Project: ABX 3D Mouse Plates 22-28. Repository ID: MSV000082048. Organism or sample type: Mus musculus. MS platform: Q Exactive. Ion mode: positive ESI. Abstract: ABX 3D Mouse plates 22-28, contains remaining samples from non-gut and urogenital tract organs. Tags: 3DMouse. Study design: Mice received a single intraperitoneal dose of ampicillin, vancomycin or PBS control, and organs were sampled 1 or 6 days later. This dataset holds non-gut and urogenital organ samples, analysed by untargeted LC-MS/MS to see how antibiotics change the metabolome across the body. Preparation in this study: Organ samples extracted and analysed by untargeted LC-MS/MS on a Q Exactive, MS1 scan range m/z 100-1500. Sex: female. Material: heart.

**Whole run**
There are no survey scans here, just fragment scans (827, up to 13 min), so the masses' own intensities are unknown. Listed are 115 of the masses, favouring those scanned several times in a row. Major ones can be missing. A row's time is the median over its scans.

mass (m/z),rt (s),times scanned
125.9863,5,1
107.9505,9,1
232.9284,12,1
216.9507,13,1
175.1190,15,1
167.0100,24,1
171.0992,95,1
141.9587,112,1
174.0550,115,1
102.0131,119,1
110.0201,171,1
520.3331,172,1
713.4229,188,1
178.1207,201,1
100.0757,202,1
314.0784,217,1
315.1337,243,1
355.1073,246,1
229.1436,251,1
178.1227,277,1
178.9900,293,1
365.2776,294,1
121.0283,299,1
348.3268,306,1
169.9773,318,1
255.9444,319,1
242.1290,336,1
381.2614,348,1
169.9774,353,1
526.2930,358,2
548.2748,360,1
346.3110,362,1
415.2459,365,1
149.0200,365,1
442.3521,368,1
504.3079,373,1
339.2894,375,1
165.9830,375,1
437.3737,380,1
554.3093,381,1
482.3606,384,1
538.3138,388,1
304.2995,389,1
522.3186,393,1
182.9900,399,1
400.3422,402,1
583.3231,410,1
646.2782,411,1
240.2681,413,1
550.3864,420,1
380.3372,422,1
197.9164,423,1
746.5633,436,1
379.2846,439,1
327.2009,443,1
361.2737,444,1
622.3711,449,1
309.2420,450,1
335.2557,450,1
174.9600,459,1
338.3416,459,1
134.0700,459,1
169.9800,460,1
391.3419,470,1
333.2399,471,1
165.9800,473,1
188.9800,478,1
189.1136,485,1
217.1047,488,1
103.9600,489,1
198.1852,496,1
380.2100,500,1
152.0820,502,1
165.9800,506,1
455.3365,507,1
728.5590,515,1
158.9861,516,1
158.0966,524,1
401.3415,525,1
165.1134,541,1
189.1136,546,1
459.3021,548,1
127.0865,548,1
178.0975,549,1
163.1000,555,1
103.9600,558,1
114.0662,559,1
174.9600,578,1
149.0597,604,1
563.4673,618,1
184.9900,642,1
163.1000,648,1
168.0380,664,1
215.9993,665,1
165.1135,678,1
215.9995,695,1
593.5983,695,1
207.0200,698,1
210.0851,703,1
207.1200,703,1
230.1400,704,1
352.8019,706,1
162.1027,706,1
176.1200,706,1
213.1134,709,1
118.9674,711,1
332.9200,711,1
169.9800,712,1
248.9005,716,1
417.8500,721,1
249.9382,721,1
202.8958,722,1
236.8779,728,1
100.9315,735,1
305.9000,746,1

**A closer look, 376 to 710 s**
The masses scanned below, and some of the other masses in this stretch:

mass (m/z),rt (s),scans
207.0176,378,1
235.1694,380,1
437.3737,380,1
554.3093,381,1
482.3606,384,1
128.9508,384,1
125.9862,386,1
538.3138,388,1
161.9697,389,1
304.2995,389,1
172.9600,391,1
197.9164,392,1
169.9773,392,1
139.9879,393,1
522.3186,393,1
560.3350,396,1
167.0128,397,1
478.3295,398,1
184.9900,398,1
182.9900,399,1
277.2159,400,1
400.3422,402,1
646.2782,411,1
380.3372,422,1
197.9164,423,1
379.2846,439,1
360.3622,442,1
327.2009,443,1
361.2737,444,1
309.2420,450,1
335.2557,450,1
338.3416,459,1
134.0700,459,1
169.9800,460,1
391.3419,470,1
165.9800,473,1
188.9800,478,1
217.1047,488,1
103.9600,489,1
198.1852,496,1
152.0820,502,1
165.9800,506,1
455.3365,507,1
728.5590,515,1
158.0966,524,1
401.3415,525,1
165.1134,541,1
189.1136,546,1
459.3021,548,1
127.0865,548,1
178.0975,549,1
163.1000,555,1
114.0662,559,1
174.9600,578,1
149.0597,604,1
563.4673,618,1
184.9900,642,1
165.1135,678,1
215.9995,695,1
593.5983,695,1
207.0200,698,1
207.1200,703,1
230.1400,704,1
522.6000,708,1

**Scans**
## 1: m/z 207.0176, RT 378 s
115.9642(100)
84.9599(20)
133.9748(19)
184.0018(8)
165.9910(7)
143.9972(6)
Reads as inorganic or metal-containing ion. Estimated probability 0.80.

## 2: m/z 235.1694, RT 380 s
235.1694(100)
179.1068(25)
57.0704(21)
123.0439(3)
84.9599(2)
Likely 3,5-Ditert-butyl-4-hydroxybenzaldehyde, CC(C)(C)c1cc(C=O)cc(C(C)(C)C)c1O (C15H22O2, [M+H]+). Estimated probability 0.88.
Assigned peaks: 57.0704: C4H9+ (piece *C(C)(C)C); 123.0439: C7H7O2+ loss of C8H16; 179.1068: C11H15O2+ (piece *c1cc(C=O)cc(C(C)(C)C)c1O); 235.1694: precursor
Structure candidates for C15H22O2 [M+H]+, most likely first: 3,5-Ditert-butyl-4-hydroxybenzaldehyde, CC(C)(C)c1cc(C=O)cc(C(C)(C)C)c1O 88%; 3,5-Di-tert-butylsalicylaldehyde, CC(C)(C)c1cc(C=O)c(O)c(C(C)(C)C)c1 6%; other 6%

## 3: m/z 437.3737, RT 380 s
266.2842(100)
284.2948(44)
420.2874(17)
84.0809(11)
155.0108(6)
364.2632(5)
Ranked ion formulas (unconfirmed): C26H49N2O3+, score 0.71. Top candidate: [M+H]+ of C26H48N2O3. If C26H49N2O3+: fragment formulas: 284.2948 C18H38NO+, 266.2842 C18H36N+, 84.0809 C5H10N+. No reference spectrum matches.

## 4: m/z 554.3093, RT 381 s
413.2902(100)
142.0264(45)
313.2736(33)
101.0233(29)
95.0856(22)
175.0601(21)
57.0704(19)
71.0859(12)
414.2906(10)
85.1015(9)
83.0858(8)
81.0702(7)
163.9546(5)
Probably PE 20:1;O2, C25H48NO10P, as [M+H]+. Estimated probability 0.82.
Assigned peaks: 57.0704: C4H9+; 71.0859: C5H11+; 81.0702: C6H9+; 83.0858: C6H11+; 85.1015: C6H13+; 95.0856: C7H11+; 101.0233: C4H5O3+; 142.0264: C2H9NO4P+; 175.0601: C7H11O5+; 313.2736: C19H37O3+; 413.2902: C23H41O6+ loss of C2H8NO4P

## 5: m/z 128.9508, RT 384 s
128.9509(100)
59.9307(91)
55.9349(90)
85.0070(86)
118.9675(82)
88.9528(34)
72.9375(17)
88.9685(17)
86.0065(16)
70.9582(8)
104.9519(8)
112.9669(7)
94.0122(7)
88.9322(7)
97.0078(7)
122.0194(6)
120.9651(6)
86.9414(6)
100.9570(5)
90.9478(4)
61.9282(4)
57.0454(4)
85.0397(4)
Reads as inorganic or metal-containing ion. Estimated probability 0.80.

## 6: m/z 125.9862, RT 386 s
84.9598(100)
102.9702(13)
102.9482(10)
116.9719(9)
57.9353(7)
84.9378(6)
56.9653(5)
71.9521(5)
Reads as inorganic or metal-containing ion. Estimated probability 0.80.

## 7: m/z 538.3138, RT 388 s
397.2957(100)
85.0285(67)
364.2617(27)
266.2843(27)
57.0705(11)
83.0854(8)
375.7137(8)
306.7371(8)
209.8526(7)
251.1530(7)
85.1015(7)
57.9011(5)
A weak lead: PE 20:1;O, C25H48NO9P, [M+H]+. Estimated probability 0.63.
Assigned peaks: 57.0705: C4H9+; 83.0854: C6H11+; 85.0285: C4H5O2+; 85.1015: C6H13+; 266.2843: C18H36N+; 364.2617: C18H39NO4P+ loss of C7H10O5; 397.2957: C23H41O5+ loss of C2H8NO4P

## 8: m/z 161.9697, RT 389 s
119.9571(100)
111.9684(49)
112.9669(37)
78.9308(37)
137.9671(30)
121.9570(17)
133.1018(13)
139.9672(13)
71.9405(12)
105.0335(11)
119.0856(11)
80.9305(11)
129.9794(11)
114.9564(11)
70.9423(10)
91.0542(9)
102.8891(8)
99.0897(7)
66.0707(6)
Reads as inorganic or metal-containing ion. Estimated probability 0.80.

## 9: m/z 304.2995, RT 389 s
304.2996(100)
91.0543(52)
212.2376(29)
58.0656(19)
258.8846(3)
Likely Benzododecinium, CCCCCCCCCCCC[N+](C)(C)Cc1ccccc1 or a close isomer (C21H38N, [M]+). Estimated probability 0.75.
Assigned peaks: 58.0656: C3H8N+; 91.0543: C7H7+; 212.2376: C14H30N+ loss of C7H8; 304.2996: precursor

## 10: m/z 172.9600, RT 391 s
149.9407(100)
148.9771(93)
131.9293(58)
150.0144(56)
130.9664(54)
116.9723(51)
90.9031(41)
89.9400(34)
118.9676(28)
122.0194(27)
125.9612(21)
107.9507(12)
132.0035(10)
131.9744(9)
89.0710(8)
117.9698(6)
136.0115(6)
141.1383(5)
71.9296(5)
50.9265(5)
Reads as inorganic or metal-containing ion. Estimated probability 0.80.

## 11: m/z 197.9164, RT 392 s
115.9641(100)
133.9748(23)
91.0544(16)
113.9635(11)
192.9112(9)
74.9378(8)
Reads as inorganic or metal-containing ion. Estimated probability 0.80.

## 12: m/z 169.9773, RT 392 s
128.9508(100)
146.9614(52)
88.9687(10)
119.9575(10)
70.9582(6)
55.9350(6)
Reads as inorganic or metal-containing ion. Estimated probability 0.80.

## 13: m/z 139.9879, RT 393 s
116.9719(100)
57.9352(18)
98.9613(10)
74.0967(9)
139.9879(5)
Reads as inorganic or metal-containing ion. A better scan would help confirm this. Estimated probability 0.78.

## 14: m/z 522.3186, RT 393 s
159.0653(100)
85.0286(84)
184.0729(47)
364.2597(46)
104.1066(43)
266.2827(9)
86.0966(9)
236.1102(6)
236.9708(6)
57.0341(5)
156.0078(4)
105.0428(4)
A weak lead: PE O-20:2;O, C25H48NO8P, [M+H]+. Estimated probability 0.91.
Assigned peaks: 57.0341: C3H5O+; 85.0286: C4H5O2+; 86.0966: C5H12N+; 104.1066: C5H14NO+; 159.0653: C7H11O4+; 184.0729: C5H15NO4P+

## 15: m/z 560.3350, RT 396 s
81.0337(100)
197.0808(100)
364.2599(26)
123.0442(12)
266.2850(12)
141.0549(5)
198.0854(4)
Best ion formula, uncertain: C28H51NO8P+. This ion alone may not settle the call. Estimated probability 0.67.
Assigned peaks: 81.0337: C5H5O+; 123.0442: C7H7O2+; 141.0549: C7H9O3+; 197.0808: C10H13O4+; 266.2850: C18H36N+; 364.2599: C22H36O4+•

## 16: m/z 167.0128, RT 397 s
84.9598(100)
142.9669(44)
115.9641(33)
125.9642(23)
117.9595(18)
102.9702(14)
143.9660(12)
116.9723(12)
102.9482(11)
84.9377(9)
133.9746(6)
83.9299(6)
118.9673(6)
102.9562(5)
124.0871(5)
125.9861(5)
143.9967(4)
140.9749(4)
Reads as inorganic or metal-containing ion. Estimated probability 0.80.

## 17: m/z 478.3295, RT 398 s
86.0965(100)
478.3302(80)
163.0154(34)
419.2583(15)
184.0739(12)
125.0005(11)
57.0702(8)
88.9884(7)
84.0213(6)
Probably LPC 16:0, C24H50NO7P, as [M+H-H2O]+. Estimated probability 0.79.
Assigned peaks: 57.0702: C4H9+; 86.0965: C5H12N+; 125.0005: C2H6O4P+; 163.0154: C5H8O4P+; 184.0739: C5H15NO4P+; 478.3302: precursor

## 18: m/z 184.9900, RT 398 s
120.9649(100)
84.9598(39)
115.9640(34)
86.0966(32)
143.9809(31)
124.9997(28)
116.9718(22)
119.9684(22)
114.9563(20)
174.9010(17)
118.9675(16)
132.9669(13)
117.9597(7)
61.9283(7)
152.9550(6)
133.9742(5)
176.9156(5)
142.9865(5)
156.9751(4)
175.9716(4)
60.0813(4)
Reads as inorganic or metal-containing ion. Estimated probability 0.80.

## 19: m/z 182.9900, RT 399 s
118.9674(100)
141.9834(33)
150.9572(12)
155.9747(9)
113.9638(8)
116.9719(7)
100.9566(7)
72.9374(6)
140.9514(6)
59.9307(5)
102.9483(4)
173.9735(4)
Reads as inorganic or metal-containing ion. Estimated probability 0.80.

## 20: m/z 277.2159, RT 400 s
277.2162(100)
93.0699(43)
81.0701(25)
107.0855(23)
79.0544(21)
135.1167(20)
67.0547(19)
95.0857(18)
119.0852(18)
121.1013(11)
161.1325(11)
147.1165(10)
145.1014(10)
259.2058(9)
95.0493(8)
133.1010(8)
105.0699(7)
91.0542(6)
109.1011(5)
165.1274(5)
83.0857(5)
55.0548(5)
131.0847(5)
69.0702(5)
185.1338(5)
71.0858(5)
A weak lead: FA 18:3;O, C18H30O3, [M+H-H2O]+. Estimated probability 0.50.
Assigned peaks: 55.0548: C4H7+; 67.0547: C5H7+; 69.0702: C5H9+; 71.0858: C5H11+; 79.0544: C6H7+ loss of C12H22O2; 81.0701: C6H9+ loss of C12H20O2; 83.0857: C6H11+ loss of C12H18O2; 91.0542: C7H7+ loss of C11H22O2; 93.0699: C7H9+ loss of C11H20O2; 95.0493: C6H7O+ loss of C12H22O; 95.0857: C7H11+ loss of C11H18O2; 105.0699: C8H9+ loss of C10H20O2; 107.0855: C8H11+ loss of C10H18O2; 109.1011: C8H13+ loss of C10H16O2; 119.0852: C9H11+ loss of C9H18O2; 121.1013: C9H13+ loss of C9H16O2; 131.0847: C10H11+ loss of C8H18O2; 133.1010: C10H13+ loss of C8H16O2; 135.1167: C10H15+ loss of C8H14O2; 145.1014: C11H13+ loss of C7H16O2; 147.1165: C11H15+ loss of C7H14O2; 161.1325: C12H17+ loss of C6H12O2; 165.1274: C11H17O+ loss of C7H12O; 259.2058: C18H27O+ loss of H2O; 277.2162: precursor

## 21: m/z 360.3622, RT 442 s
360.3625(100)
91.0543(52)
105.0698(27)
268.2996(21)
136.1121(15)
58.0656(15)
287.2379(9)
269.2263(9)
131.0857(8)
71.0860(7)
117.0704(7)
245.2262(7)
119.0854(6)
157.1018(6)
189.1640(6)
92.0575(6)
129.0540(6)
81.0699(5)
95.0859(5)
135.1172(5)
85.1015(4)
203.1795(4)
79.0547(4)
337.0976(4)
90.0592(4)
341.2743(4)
Likely Cetalkonium, CCCCCCCCCCCCCCCC[N+](C)(C)Cc1ccccc1 or a close isomer (C25H46N, [M]+). Estimated probability 0.84.
Assigned peaks: 58.0656: C3H8N+; 71.0860: C5H11+; 79.0547: C6H7+; 81.0699: C6H9+; 85.1015: C6H13+; 91.0543: C7H7+; 95.0859: C7H11+; 105.0698: C8H9+; 117.0704: C9H9+; 119.0854: C9H11+; 131.0857: C10H11+; 135.1172: C10H15+; 136.1121: C9H14N+; 189.1640: C14H21+ loss of C11H25N; 203.1795: C15H23+ loss of C10H23N; 245.2262: C18H29+ loss of C7H17N; 268.2996: C18H38N+ loss of C7H8; 360.3625: precursor

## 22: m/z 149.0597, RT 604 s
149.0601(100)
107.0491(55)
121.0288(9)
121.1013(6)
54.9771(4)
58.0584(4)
[M+H-H2O]+ of C9H10O3; best candidate, uncertain: 3-(4-hydroxyphenyl)propionic acid, O=C(O)CCc1ccc(O)cc1. Estimated probability 0.55.
Assigned peaks: 107.0491: C7H7O+ loss of C2H2O; 121.0288: C7H5O2+ loss of C2H4; 149.0601: precursor
Structure candidates for C9H10O3 [M+H-H2O]+, most likely first: 3-(4-hydroxyphenyl)propionic acid, O=C(O)CCc1ccc(O)cc1 55%; other 45%

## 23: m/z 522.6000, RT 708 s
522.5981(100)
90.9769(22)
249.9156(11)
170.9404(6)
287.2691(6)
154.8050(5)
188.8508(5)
Reads as inorganic or metal-containing ion. Estimated probability 0.65.

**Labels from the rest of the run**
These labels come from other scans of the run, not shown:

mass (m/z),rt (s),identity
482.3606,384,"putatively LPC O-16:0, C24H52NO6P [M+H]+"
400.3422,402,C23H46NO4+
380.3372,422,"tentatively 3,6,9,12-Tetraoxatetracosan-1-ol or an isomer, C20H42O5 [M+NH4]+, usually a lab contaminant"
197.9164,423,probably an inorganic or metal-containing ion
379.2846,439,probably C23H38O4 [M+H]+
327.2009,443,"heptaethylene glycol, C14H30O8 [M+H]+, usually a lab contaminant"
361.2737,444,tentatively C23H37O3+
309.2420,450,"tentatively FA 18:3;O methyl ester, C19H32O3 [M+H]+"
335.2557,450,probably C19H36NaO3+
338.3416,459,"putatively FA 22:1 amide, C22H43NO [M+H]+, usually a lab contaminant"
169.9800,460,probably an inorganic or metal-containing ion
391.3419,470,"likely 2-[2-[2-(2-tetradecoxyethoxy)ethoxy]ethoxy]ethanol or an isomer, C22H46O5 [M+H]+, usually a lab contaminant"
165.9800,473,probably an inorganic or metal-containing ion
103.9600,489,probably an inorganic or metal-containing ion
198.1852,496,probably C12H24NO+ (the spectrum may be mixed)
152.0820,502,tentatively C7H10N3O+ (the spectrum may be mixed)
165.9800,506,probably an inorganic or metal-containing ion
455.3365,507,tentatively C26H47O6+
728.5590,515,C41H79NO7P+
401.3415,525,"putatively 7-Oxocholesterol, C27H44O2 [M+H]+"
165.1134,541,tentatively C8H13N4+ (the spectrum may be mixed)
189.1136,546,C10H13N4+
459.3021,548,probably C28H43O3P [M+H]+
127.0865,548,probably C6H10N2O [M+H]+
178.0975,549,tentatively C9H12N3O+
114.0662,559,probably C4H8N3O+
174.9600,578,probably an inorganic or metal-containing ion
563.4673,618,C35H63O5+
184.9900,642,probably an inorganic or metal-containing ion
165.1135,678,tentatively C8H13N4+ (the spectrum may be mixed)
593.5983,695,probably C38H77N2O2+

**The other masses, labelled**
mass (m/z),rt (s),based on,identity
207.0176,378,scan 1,probably an inorganic or metal-containing ion
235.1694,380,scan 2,"likely 3,5-Ditert-butyl-4-hydroxybenzaldehyde, C15H22O2 [M+H]+, usually a lab contaminant"
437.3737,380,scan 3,not assigned
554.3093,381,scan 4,"likely PE 20:1;O2, C25H48NO10P [M+H]+"
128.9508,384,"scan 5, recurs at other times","probably an inorganic or metal-containing ion (perhaps background, or a peak's tail)"
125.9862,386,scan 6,probably an inorganic or metal-containing ion
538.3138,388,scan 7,"tentatively PE 20:1;O, C25H48NO9P [M+H]+"
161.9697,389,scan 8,probably an inorganic or metal-containing ion
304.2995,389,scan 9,"likely Benzododecinium or an isomer, C21H38N [M]+, usually a lab contaminant"
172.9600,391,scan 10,probably an inorganic or metal-containing ion
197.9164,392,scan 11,probably an inorganic or metal-containing ion
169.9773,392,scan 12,probably an inorganic or metal-containing ion
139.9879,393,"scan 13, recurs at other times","probably an inorganic or metal-containing ion (perhaps background, or a peak's tail)"
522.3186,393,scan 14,"tentatively PE O-20:2;O, C25H48NO8P [M+H]+"
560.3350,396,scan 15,tentatively C28H51NO8P+
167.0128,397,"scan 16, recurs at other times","probably an inorganic or metal-containing ion (perhaps background, or a peak's tail)"
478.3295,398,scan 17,"likely LPC 16:0, C24H50NO7P [M+H-H2O]+"
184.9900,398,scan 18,probably an inorganic or metal-containing ion
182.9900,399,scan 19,probably an inorganic or metal-containing ion
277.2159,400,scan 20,"tentatively FA 18:3;O, C18H30O3 [M+H-H2O]+"
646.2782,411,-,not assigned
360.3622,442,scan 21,"likely Cetalkonium or an isomer, C25H46N [M]+, usually a lab contaminant"
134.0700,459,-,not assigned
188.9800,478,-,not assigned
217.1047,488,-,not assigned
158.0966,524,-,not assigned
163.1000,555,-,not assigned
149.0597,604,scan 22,"tentatively 3-(4-hydroxyphenyl)propionic acid, C9H10O3 [M+H-H2O]+"
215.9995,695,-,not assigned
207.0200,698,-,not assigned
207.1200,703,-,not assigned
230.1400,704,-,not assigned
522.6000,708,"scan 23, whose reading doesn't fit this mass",not assigned